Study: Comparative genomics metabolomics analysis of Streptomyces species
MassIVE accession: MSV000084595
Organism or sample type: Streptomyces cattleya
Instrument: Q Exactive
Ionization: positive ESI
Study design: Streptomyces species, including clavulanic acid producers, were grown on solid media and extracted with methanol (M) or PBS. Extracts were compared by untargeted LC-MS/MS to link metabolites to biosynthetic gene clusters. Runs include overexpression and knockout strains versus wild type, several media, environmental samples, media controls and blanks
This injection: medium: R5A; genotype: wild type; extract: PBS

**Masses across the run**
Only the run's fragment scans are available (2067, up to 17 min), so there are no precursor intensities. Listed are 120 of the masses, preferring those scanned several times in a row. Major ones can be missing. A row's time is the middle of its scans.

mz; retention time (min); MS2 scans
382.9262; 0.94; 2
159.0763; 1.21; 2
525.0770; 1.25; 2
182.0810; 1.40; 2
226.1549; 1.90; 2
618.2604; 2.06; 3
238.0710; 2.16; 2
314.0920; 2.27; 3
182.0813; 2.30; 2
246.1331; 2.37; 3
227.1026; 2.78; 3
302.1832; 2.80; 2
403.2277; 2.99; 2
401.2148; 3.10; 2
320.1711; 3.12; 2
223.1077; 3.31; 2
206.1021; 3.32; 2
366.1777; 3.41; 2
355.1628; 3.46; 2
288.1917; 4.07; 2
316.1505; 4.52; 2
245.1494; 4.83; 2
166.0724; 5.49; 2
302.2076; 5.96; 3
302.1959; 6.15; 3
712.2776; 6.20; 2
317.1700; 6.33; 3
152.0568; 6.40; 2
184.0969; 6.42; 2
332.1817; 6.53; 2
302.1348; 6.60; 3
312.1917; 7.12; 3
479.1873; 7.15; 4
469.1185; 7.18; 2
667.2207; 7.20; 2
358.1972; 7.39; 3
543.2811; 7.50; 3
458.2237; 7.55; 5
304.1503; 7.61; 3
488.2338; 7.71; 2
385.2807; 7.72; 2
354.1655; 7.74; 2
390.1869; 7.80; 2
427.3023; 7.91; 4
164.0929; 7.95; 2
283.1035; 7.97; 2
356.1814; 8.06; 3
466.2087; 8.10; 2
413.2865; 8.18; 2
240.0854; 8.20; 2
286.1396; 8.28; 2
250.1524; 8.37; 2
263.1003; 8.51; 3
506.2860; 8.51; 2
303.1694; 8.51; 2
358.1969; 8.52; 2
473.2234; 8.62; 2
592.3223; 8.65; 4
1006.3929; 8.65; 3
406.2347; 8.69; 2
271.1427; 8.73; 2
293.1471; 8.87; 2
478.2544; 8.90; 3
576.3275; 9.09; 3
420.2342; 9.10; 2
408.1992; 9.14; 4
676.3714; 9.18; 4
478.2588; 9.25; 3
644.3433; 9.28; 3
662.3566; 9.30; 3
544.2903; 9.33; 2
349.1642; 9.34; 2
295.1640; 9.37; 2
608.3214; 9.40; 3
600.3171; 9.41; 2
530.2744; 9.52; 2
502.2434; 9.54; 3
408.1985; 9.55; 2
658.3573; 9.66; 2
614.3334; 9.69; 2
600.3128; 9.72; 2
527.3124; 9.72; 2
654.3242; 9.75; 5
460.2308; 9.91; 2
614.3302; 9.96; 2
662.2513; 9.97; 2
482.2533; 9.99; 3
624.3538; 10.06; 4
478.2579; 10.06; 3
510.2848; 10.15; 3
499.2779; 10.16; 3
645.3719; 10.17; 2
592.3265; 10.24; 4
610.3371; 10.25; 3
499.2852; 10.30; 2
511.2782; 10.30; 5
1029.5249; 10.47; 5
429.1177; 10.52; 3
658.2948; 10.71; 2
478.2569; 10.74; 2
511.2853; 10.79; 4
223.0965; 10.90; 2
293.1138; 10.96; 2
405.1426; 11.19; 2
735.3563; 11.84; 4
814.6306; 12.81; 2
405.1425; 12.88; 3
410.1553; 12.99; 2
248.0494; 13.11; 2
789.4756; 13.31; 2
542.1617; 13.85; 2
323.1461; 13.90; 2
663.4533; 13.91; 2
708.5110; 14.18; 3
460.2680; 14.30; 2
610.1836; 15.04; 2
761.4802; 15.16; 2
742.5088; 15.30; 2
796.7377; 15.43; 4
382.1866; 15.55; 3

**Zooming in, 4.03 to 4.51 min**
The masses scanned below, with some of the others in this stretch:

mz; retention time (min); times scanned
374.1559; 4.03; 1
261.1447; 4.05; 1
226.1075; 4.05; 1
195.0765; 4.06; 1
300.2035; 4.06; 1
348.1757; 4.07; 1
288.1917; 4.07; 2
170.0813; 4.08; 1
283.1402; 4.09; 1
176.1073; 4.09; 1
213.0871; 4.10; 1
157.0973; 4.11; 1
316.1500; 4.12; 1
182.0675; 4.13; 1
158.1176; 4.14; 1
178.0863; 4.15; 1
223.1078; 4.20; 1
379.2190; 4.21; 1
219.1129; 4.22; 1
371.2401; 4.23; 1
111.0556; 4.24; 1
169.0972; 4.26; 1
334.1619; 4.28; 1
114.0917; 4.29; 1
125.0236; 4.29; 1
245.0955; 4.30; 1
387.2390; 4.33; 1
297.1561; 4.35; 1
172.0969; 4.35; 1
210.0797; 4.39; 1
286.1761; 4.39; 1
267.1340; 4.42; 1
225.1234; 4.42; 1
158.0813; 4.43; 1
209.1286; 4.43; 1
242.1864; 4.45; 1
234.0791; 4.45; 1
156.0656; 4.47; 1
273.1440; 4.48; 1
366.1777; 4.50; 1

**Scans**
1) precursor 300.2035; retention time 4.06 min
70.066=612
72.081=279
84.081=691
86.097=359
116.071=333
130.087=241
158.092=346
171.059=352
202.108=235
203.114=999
Fragments with one fitting formula: 158.092 C6H12N3O2+, 86.097 C5H12N+, 84.081 C5H10N+, 72.081 C4H10N+.

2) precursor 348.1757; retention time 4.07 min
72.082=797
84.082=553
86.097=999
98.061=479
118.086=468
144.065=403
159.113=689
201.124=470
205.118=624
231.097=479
Ion formula probably C14H26N3O7+.
Assigned peaks:
  231.097 C9H15N2O5+
  205.118 C8H17N2O4+
  201.124 C9H17N2O3+
  159.113 C7H15N2O2+
  144.065 C6H10NO3+
  118.086 C5H12NO2+
  98.061 C5H8NO+
  86.097 C5H12N+
  84.082 C5H10N+
  72.082 C4H10N+
Candidates for C14H25N3O7 [M+H]+, with the chance of each:
  15% CC(C)C(NC(=O)C(CO)NC(=O)CCCC(N)C(=O)O)C(=O)O
  7% CCCC(NC(=O)C(CO)NC(=O)CCCC(N)C(=O)O)C(=O)O
  78% other

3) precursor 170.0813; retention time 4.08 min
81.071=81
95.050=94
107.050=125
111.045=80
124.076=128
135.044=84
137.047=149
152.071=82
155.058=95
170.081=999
The ion is C8H12NO3+.
Assigned peaks:
  170.081 precursor
  155.058 C7H9NO3+•
  152.071 C8H10NO2+
  137.047 C7H7NO2+•
  135.044 C8H7O2+
  124.076 C7H10NO+
  111.045 C6H7O2+
  107.050 C7H7O+
  95.050 C6H7O+
  81.071 C6H9+

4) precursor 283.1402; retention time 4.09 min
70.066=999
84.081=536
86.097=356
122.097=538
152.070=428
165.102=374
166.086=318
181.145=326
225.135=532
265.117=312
Candidate ion formulas, none certain: C12H19N4O4+, score 0.63. The first would be C12H18N4O4 as [M+H]+. If C12H19N4O4+: fragments: 225.135 C10H17N4O2+, 181.145 C9H17N4+, 166.086 C9H12NO2+, 165.102 C9H13N2O+, 152.070 C8H10NO2+, 122.097 C8H12N+, 86.097 C5H12N+, 84.081 C5H10N+, 70.066 C4H8N+.

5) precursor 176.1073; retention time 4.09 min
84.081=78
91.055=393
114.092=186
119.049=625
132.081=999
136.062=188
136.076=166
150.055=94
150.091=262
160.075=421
The ion is C11H14NO+.
Assigned peaks:
  160.075 C10H10NO+
  150.091 C9H12NO+
  136.076 C8H10NO+
  132.081 C9H10N+
  119.049 C8H7O+
  91.055 C7H7+
  84.081 C5H10N+

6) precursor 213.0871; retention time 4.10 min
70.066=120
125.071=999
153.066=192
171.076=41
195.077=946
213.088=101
The ion is C9H13N2O4+. Class: Carboxylic acids and derivatives.
Assigned peaks:
  213.088 precursor
  195.077 C9H11N2O3+
  171.076 C7H11N2O3+
  153.066 C7H9N2O2+
  125.071 C6H9N2O+
  70.066 C4H8N+

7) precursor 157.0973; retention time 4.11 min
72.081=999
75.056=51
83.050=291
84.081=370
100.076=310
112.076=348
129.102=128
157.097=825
The ion is C7H13N2O2+. Class: Carboxylic acids and derivatives.
Assigned peaks:
  157.097 precursor
  129.102 C6H13N2O+
  112.076 C6H10NO+
  100.076 C5H10NO+
  84.081 C5H10N+
  83.050 C5H7O+
  75.056 C2H7N2O+
  72.081 C4H10N+

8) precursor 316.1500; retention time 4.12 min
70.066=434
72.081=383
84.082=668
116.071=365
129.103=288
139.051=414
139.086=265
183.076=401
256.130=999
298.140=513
Ion C13H22N3O6+, likely [M+H]+ of C13H21N3O6; structure open.
Assigned peaks:
  298.140 C13H20N3O5+
  256.130 C11H18N3O4+
  183.076 C8H11N2O3+
  139.086 C7H11N2O+
  139.051 C6H7N2O2+
  129.103 C6H13N2O+
  116.071 C5H10NO2+
  84.082 C5H10N+
  72.081 C4H10N+
  70.066 C4H8N+

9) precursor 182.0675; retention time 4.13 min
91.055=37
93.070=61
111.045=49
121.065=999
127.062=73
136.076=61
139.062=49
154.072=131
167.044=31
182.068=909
Ion C6H8N5O2+, likely [M+H]+ of C6H7N5O2; structure open.

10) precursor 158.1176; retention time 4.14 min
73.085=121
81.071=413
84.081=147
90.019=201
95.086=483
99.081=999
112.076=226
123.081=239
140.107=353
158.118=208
Ion C8H16NO2+, likely [M+H]+ of C8H15NO2; structure open.
Assigned peaks:
  158.118 precursor
  140.107 C8H14NO+
  123.081 C8H11O+
  112.076 C6H10NO+
  99.081 C6H11O+
  95.086 C7H11+
  84.081 C5H10N+
  81.071 C6H9+

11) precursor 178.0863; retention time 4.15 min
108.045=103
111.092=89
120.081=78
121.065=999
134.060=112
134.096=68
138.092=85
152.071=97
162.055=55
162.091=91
Tentatively N-Acetyldopamine, CC(=O)NCCc1ccc(O)c(O)c1 or a related isomer (C10H13NO3, [M+H-H2O]+).
Assigned peaks:
  162.055 C9H8NO2+
  152.071 C8H10NO2+
  134.096 C9H12N+
  134.060 C8H8NO+
  121.065 C8H9O+
  120.081 C8H10N+
  108.045 C6H6NO+
Candidates for C10H13NO3 [M+H-H2O]+, with the chance of each:
  32% N-Acetyldopamine, CC(=O)NCCc1ccc(O)c(O)c1
  3% 2-hydroxy-N-[2-(4-hydroxyphenyl)ethyl]acetamide, O=C(CO)NCCc1ccc(O)cc1 (in silico)
  65% other

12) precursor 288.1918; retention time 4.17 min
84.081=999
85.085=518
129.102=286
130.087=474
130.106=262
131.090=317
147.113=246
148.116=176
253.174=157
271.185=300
Ion C13H26N3O4+, likely [M+H]+ of C13H25N3O4; structure open. Class: Carboxylic acids and derivatives.
Assigned peaks:
  147.113 C6H15N2O2+
  130.087 C6H12NO2+
  129.102 C6H13N2O+
  84.081 C5H10N+

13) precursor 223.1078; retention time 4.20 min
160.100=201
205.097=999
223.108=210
The ion is C11H15N2O3+.
Assigned peaks:
  223.108 precursor
  205.097 C11H13N2O2+
  160.100 C10H12N2+•

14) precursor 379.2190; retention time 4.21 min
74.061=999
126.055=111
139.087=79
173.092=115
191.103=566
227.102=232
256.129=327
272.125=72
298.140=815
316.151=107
Candidate ion formulas, none certain: C15H31N4O7+, score 0.41. Fragments with one fitting formula: 173.092 C7H13N2O3+, 139.087 C7H11N2O+, 126.055 C6H8NO2+, 74.061 C3H8NO+.

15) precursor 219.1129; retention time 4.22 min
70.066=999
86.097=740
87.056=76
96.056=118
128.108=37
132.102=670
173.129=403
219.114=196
Ion C12H15N2O2+, likely [M+H]+ of C12H14N2O2; structure open.

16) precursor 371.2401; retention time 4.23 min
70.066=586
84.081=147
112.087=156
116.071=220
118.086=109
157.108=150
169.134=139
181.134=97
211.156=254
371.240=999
Tentatively Arg-Val-Pro, CC(C)C(NC(=O)C(N)CCCN=C(N)N)C(=O)N1CCCC1C(=O)O or a related isomer (C16H30N6O4, [M+H]+). Class: Carboxylic acids and derivatives.
Assigned peaks:
  371.240 precursor
  211.156 C10H19N4O+
  181.134 C10H17N2O+
  169.134 C9H17N2O+
  157.108 C6H13N4O+
  118.086 C5H12NO2+
  116.071 C5H10NO2+
  112.087 C5H10N3+
  84.081 C5H10N+
  70.066 C4H8N+
Candidates for C16H30N6O4 [M+H]+, with the chance of each:
  41% Arg-Val-Pro, CC(C)C(NC(=O)C(N)CCCN=C(N)N)C(=O)N1CCCC1C(=O)O
  59% other

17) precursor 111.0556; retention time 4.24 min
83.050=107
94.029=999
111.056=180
Ion C5H7N2O+, likely [M+H]+ of C5H6N2O; structure open.
Assigned peaks:
  111.056 precursor
  94.029 C5H4NO+

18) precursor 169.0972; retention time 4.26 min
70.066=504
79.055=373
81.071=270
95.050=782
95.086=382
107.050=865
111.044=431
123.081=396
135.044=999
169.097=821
The ion is C8H13N2O2+.
Assigned peaks:
  169.097 precursor
  111.044 C6H7O2+
  107.050 C7H7O+
  95.086 C7H11+
  95.050 C6H7O+
  81.071 C6H9+
  79.055 C6H7+
  70.066 C4H8N+

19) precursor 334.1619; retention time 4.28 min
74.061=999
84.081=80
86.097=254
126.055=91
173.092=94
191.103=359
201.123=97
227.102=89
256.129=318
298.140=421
Fragments with one fitting formula: 173.092 C7H13N2O3+, 126.055 C6H8NO2+, 86.097 C5H12N+, 84.081 C5H10N+, 74.061 C3H8NO+.

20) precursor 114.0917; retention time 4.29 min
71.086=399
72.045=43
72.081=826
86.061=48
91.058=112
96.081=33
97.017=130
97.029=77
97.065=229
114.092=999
Ion C6H12NO+, likely [M+H]+ of C6H11NO; structure open.
Assigned peaks:
  114.092 precursor
  97.065 C6H9O+
  96.081 C6H10N+
  86.061 C4H8NO+
  72.081 C4H10N+
  72.045 C3H6NO+
  71.086 C5H11+

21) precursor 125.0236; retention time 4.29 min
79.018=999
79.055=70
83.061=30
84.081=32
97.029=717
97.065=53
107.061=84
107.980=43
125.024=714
Ion C6H5O3+, likely [M+H]+ of C6H4O3; structure open.
Assigned peaks:
  125.024 precursor
  97.029 C5H5O2+
  79.018 C5H3O+
Candidates for C6H4O3 [M+H]+, with the chance of each:
  12% 2,5-Furandicarboxaldehyde, O=Cc1ccc(C=O)o1
  4% 6-oxopyran-3-carbaldehyde, O=Cc1ccc(=O)oc1
  4% 2-(5-oxofuran-2-ylidene)acetaldehyde, O=CC=C1C=CC(=O)O1
  3% 7,8-dioxabicyclo[4.2.0]octa-1,3,5-trien-2-ol, Oc1cccc2ooc12
  77% other

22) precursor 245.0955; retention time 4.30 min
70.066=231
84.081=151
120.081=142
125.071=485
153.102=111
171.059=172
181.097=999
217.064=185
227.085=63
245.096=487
Ion C10H17N2O3S+, likely [M+H]+ of C10H16N2O3S; structure open. Class: Carboxylic acids and derivatives.
Assigned peaks:
  245.096 precursor
  227.085 C10H15N2O2S+
  217.064 C8H13N2O3S+
  181.097 C9H13N2O2+
  171.059 C7H11N2OS+
  153.102 C8H13N2O+
  125.071 C6H9N2O+
  120.081 C8H10N+
  84.081 C5H10N+
  70.066 C4H8N+
Candidates for C10H16N2O3S [M+H]+, with the chance of each:
  36% Cyclo(L-Pro-OMet), C[S+]([O-])CCC1NC(=O)C2CCCN2C1=O
  64% other

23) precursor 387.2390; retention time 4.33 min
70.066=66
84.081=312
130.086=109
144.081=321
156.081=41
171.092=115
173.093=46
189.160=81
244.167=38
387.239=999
Ion formula probably C21H31N4O3+.
Assigned peaks:
  387.239 precursor
  244.167 C11H22N3O3+
  189.160 C9H21N2O2+
  173.093 C7H13N2O3+
  171.092 C11H11N2+
  156.081 C11H10N+
  144.081 C10H10N+
  130.086 C6H12NO2+
  84.081 C5H10N+
  70.066 C4H8N+

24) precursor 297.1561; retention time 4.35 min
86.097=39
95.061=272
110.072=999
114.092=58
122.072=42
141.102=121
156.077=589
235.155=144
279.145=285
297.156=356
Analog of C4:0 N-Acyl Histidine (CCCC(=O)NC(Cc1c[nH]cn1)C(=O)O); mass difference +71.0371, +C3H5NO. Formula C13H20N4O4, [M+H]+. Treat the relationship as a lead only.
Assigned peaks:
  297.156 precursor
  279.145 C13H19N4O3+
  156.077 C6H10N3O2+
  110.072 C5H8N3+
  95.061 C5H7N2+

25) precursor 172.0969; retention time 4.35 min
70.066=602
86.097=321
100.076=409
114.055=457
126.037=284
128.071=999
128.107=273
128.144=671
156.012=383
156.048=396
The ion is C8H14NO3+.
Assigned peaks:
  128.107 C7H14NO+
  128.071 C6H10NO2+
  114.055 C5H8NO2+
  100.076 C5H10NO+
  86.097 C5H12N+
  70.066 C4H8N+

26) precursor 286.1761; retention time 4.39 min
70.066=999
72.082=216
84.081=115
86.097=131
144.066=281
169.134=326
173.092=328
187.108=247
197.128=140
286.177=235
Ion C13H24N3O4+, likely [M+H]+ of C13H23N3O4; structure open. Class: Carboxylic acids and derivatives.
Assigned peaks:
  286.177 precursor
  197.128 C10H17N2O2+
  187.108 C8H15N2O3+
  173.092 C7H13N2O3+
  169.134 C9H17N2O+
  144.066 C6H10NO3+
  86.097 C5H12N+
  84.081 C5H10N+
  72.082 C4H10N+
  70.066 C4H8N+

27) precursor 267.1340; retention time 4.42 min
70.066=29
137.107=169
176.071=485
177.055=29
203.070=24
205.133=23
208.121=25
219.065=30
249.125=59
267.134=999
Ion formula probably C13H19N2O4+.
Assigned peaks:
  267.134 precursor
  249.125 C13H17N2O3+
  205.133 C12H17N2O+
  203.070 C12H11O3+
  177.055 C10H9O3+
  176.071 C10H10NO2+
  137.107 C8H13N2+
  70.066 C4H8N+

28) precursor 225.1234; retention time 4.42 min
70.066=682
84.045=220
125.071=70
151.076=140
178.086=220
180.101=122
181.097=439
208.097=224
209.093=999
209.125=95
The ion is C11H17N2O3+.
Assigned peaks:
  209.093 C10H13N2O3+
  208.097 C11H14NO3+
  181.097 C9H13N2O2+
  180.101 C10H14NO2+
  178.086 C10H12NO2+
  151.076 C9H11O2+
  125.071 C6H9N2O+
  84.045 C4H6NO+
  70.066 C4H8N+

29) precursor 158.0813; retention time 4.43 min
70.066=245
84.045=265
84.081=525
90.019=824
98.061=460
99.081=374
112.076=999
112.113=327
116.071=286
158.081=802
Ion C7H12NO3+, likely [M+H]+ of C7H11NO3; structure open. Class: Carboxylic acids and derivatives.
Assigned peaks:
  158.081 precursor
  116.071 C5H10NO2+
  112.076 C6H10NO+
  99.081 C6H11O+
  98.061 C5H8NO+
  90.019 C2H4NO3+
  84.081 C5H10N+
  84.045 C4H6NO+
  70.066 C4H8N+

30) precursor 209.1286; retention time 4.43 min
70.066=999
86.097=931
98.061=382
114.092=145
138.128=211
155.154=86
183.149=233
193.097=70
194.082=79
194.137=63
The ion is C11H17N2O2+.
Assigned peaks:
  193.097 C10H13N2O2+
  138.128 C9H16N+
  114.092 C6H12NO+
  98.061 C5H8NO+
  86.097 C5H12N+
  70.066 C4H8N+

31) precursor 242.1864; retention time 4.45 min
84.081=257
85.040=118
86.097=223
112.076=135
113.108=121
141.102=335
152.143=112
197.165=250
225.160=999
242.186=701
Ion C12H24N3O2+, likely [M+H]+ of C12H23N3O2; structure open.
Assigned peaks:
  242.186 precursor
  225.160 C12H21N2O2+
  197.165 C11H21N2O+
  152.143 C10H18N+
  141.102 C7H13N2O+
  113.108 C6H13N2+
  112.076 C6H10NO+
  86.097 C5H12N+
  85.040 C3H5N2O+
  84.081 C5H10N+
Candidates for C12H23N3O2 [M+H]+, with the chance of each:
  40% 3-(4-aminobutyl)-6-(2-methylpropyl)piperazine-2,5-dione, CC(C)CC1NC(=O)C(CCCCN)NC1=O
  10% 3-(4-aminobutyl)-6-[(2S)-butan-2-yl]piperazine-2,5-dione, CCC(C)C1NC(=O)C(CCCCN)NC1=O (in silico)
  50% other

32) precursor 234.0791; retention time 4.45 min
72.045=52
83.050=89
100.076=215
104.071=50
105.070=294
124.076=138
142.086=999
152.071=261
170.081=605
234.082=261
Ion C9H16NO4S+, likely [M+H]+ of C9H15NO4S; structure open. Class: Carboxylic acids and derivatives.
Assigned peaks:
  234.082 precursor
  170.081 C8H12NO3+
  152.071 C8H10NO2+
  142.086 C7H12NO2+
  124.076 C7H10NO+
  105.070 C8H9+
  104.071 C4H10NO2+
  100.076 C5H10NO+
  83.050 C5H7O+
  72.045 C3H6NO+

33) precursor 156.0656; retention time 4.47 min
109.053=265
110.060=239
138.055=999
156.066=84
Ion C7H10NO3+, likely [M+H]+ of C7H9NO3; structure open.
Assigned peaks:
  156.066 precursor
  138.055 C7H8NO2+
  110.060 C6H8NO+
  109.053 C6H7NO+•

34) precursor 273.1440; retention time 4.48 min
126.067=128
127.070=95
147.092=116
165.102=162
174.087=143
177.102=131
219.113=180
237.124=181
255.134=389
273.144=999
Ion C12H21N2O5+, likely [M+H]+ of C12H20N2O5; structure open.
Assigned peaks:
  273.144 precursor
  255.134 C12H19N2O4+
  237.124 C12H17N2O3+
  219.113 C12H15N2O2+
  177.102 C10H13N2O+
  165.102 C9H13N2O+
  147.092 C9H11N2+
Candidates for C12H20N2O5 [M+H]+, with the chance of each:
  22% 4-[5-(3,4-dihydroxybutyl)pyrazin-2-yl]butane-1,2,3-triol, OCC(O)CCc1cnc(CC(O)C(O)CO)cn1
  6% 1-[6-(4-hydroxybutyl)pyrazin-2-yl]butane-1,2,3,4-tetrol, OCCCCc1cncc(C(O)C(O)C(O)CO)n1
  4% 4-[6-(2,3-dihydroxybutyl)pyrazin-2-yl]butane-1,2,3-triol, CC(O)C(O)Cc1cncc(CC(O)C(O)CO)n1
  3% 4-[5-(2,3-dihydroxybutyl)pyrazin-2-yl]butane-1,2,3-triol, CC(O)C(O)Cc1cnc(CC(O)C(O)CO)cn1
  65% other

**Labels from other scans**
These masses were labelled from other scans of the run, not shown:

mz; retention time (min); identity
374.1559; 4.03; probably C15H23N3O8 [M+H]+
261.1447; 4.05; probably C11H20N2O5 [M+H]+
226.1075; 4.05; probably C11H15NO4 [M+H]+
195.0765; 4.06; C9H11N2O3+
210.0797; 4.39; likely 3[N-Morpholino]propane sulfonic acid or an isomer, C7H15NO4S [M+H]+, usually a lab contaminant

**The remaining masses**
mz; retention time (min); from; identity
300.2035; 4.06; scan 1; not assigned
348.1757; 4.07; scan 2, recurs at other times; tentatively C14H26N3O7+ (perhaps background, or a peak's tail)
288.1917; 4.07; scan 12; probably C13H25N3O4 [M+H]+
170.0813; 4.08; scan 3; C8H12NO3+
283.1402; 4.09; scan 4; not assigned
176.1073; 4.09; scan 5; C11H14NO+
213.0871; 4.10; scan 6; C9H13N2O4+
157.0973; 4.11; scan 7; C7H13N2O2+
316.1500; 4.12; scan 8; probably C13H21N3O6 [M+H]+
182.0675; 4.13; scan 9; probably C6H7N5O2 [M+H]+
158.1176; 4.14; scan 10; probably C8H15NO2 [M+H]+
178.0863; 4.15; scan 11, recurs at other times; tentatively N-Acetyldopamine or an isomer, C10H13NO3 [M+H-H2O]+ (perhaps background, or a peak's tail)
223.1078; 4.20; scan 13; C11H15N2O3+
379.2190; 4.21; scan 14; not assigned
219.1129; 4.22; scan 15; probably C12H14N2O2 [M+H]+
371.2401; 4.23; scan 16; tentatively Arg-Val-Pro or an isomer, C16H30N6O4 [M+H]+
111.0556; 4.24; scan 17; probably C5H6N2O [M+H]+
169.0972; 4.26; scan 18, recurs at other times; C8H13N2O2+ (perhaps background, or a peak's tail)
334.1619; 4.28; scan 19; not assigned
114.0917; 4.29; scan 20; probably C6H11NO [M+H]+
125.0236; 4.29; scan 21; probably C6H4O3 [M+H]+
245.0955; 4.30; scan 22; probably C10H16N2O3S [M+H]+
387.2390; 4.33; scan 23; tentatively C21H31N4O3+
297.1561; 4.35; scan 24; probably C13H20N4O4 [M+H]+
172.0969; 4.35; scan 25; C8H14NO3+
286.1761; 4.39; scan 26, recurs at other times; probably C13H23N3O4 [M+H]+ (perhaps background, or a peak's tail)
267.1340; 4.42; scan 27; tentatively C13H19N2O4+
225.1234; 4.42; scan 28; C11H17N2O3+
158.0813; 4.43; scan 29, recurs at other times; probably C7H11NO3 [M+H]+ (perhaps background, or a peak's tail)
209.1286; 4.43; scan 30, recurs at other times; C11H17N2O2+ (perhaps background, or a peak's tail)
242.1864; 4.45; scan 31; probably C12H23N3O2 [M+H]+
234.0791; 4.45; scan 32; probably C9H15NO4S [M+H]+
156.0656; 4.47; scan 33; probably C7H9NO3 [M+H]+
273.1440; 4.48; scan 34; probably C12H20N2O5 [M+H]+
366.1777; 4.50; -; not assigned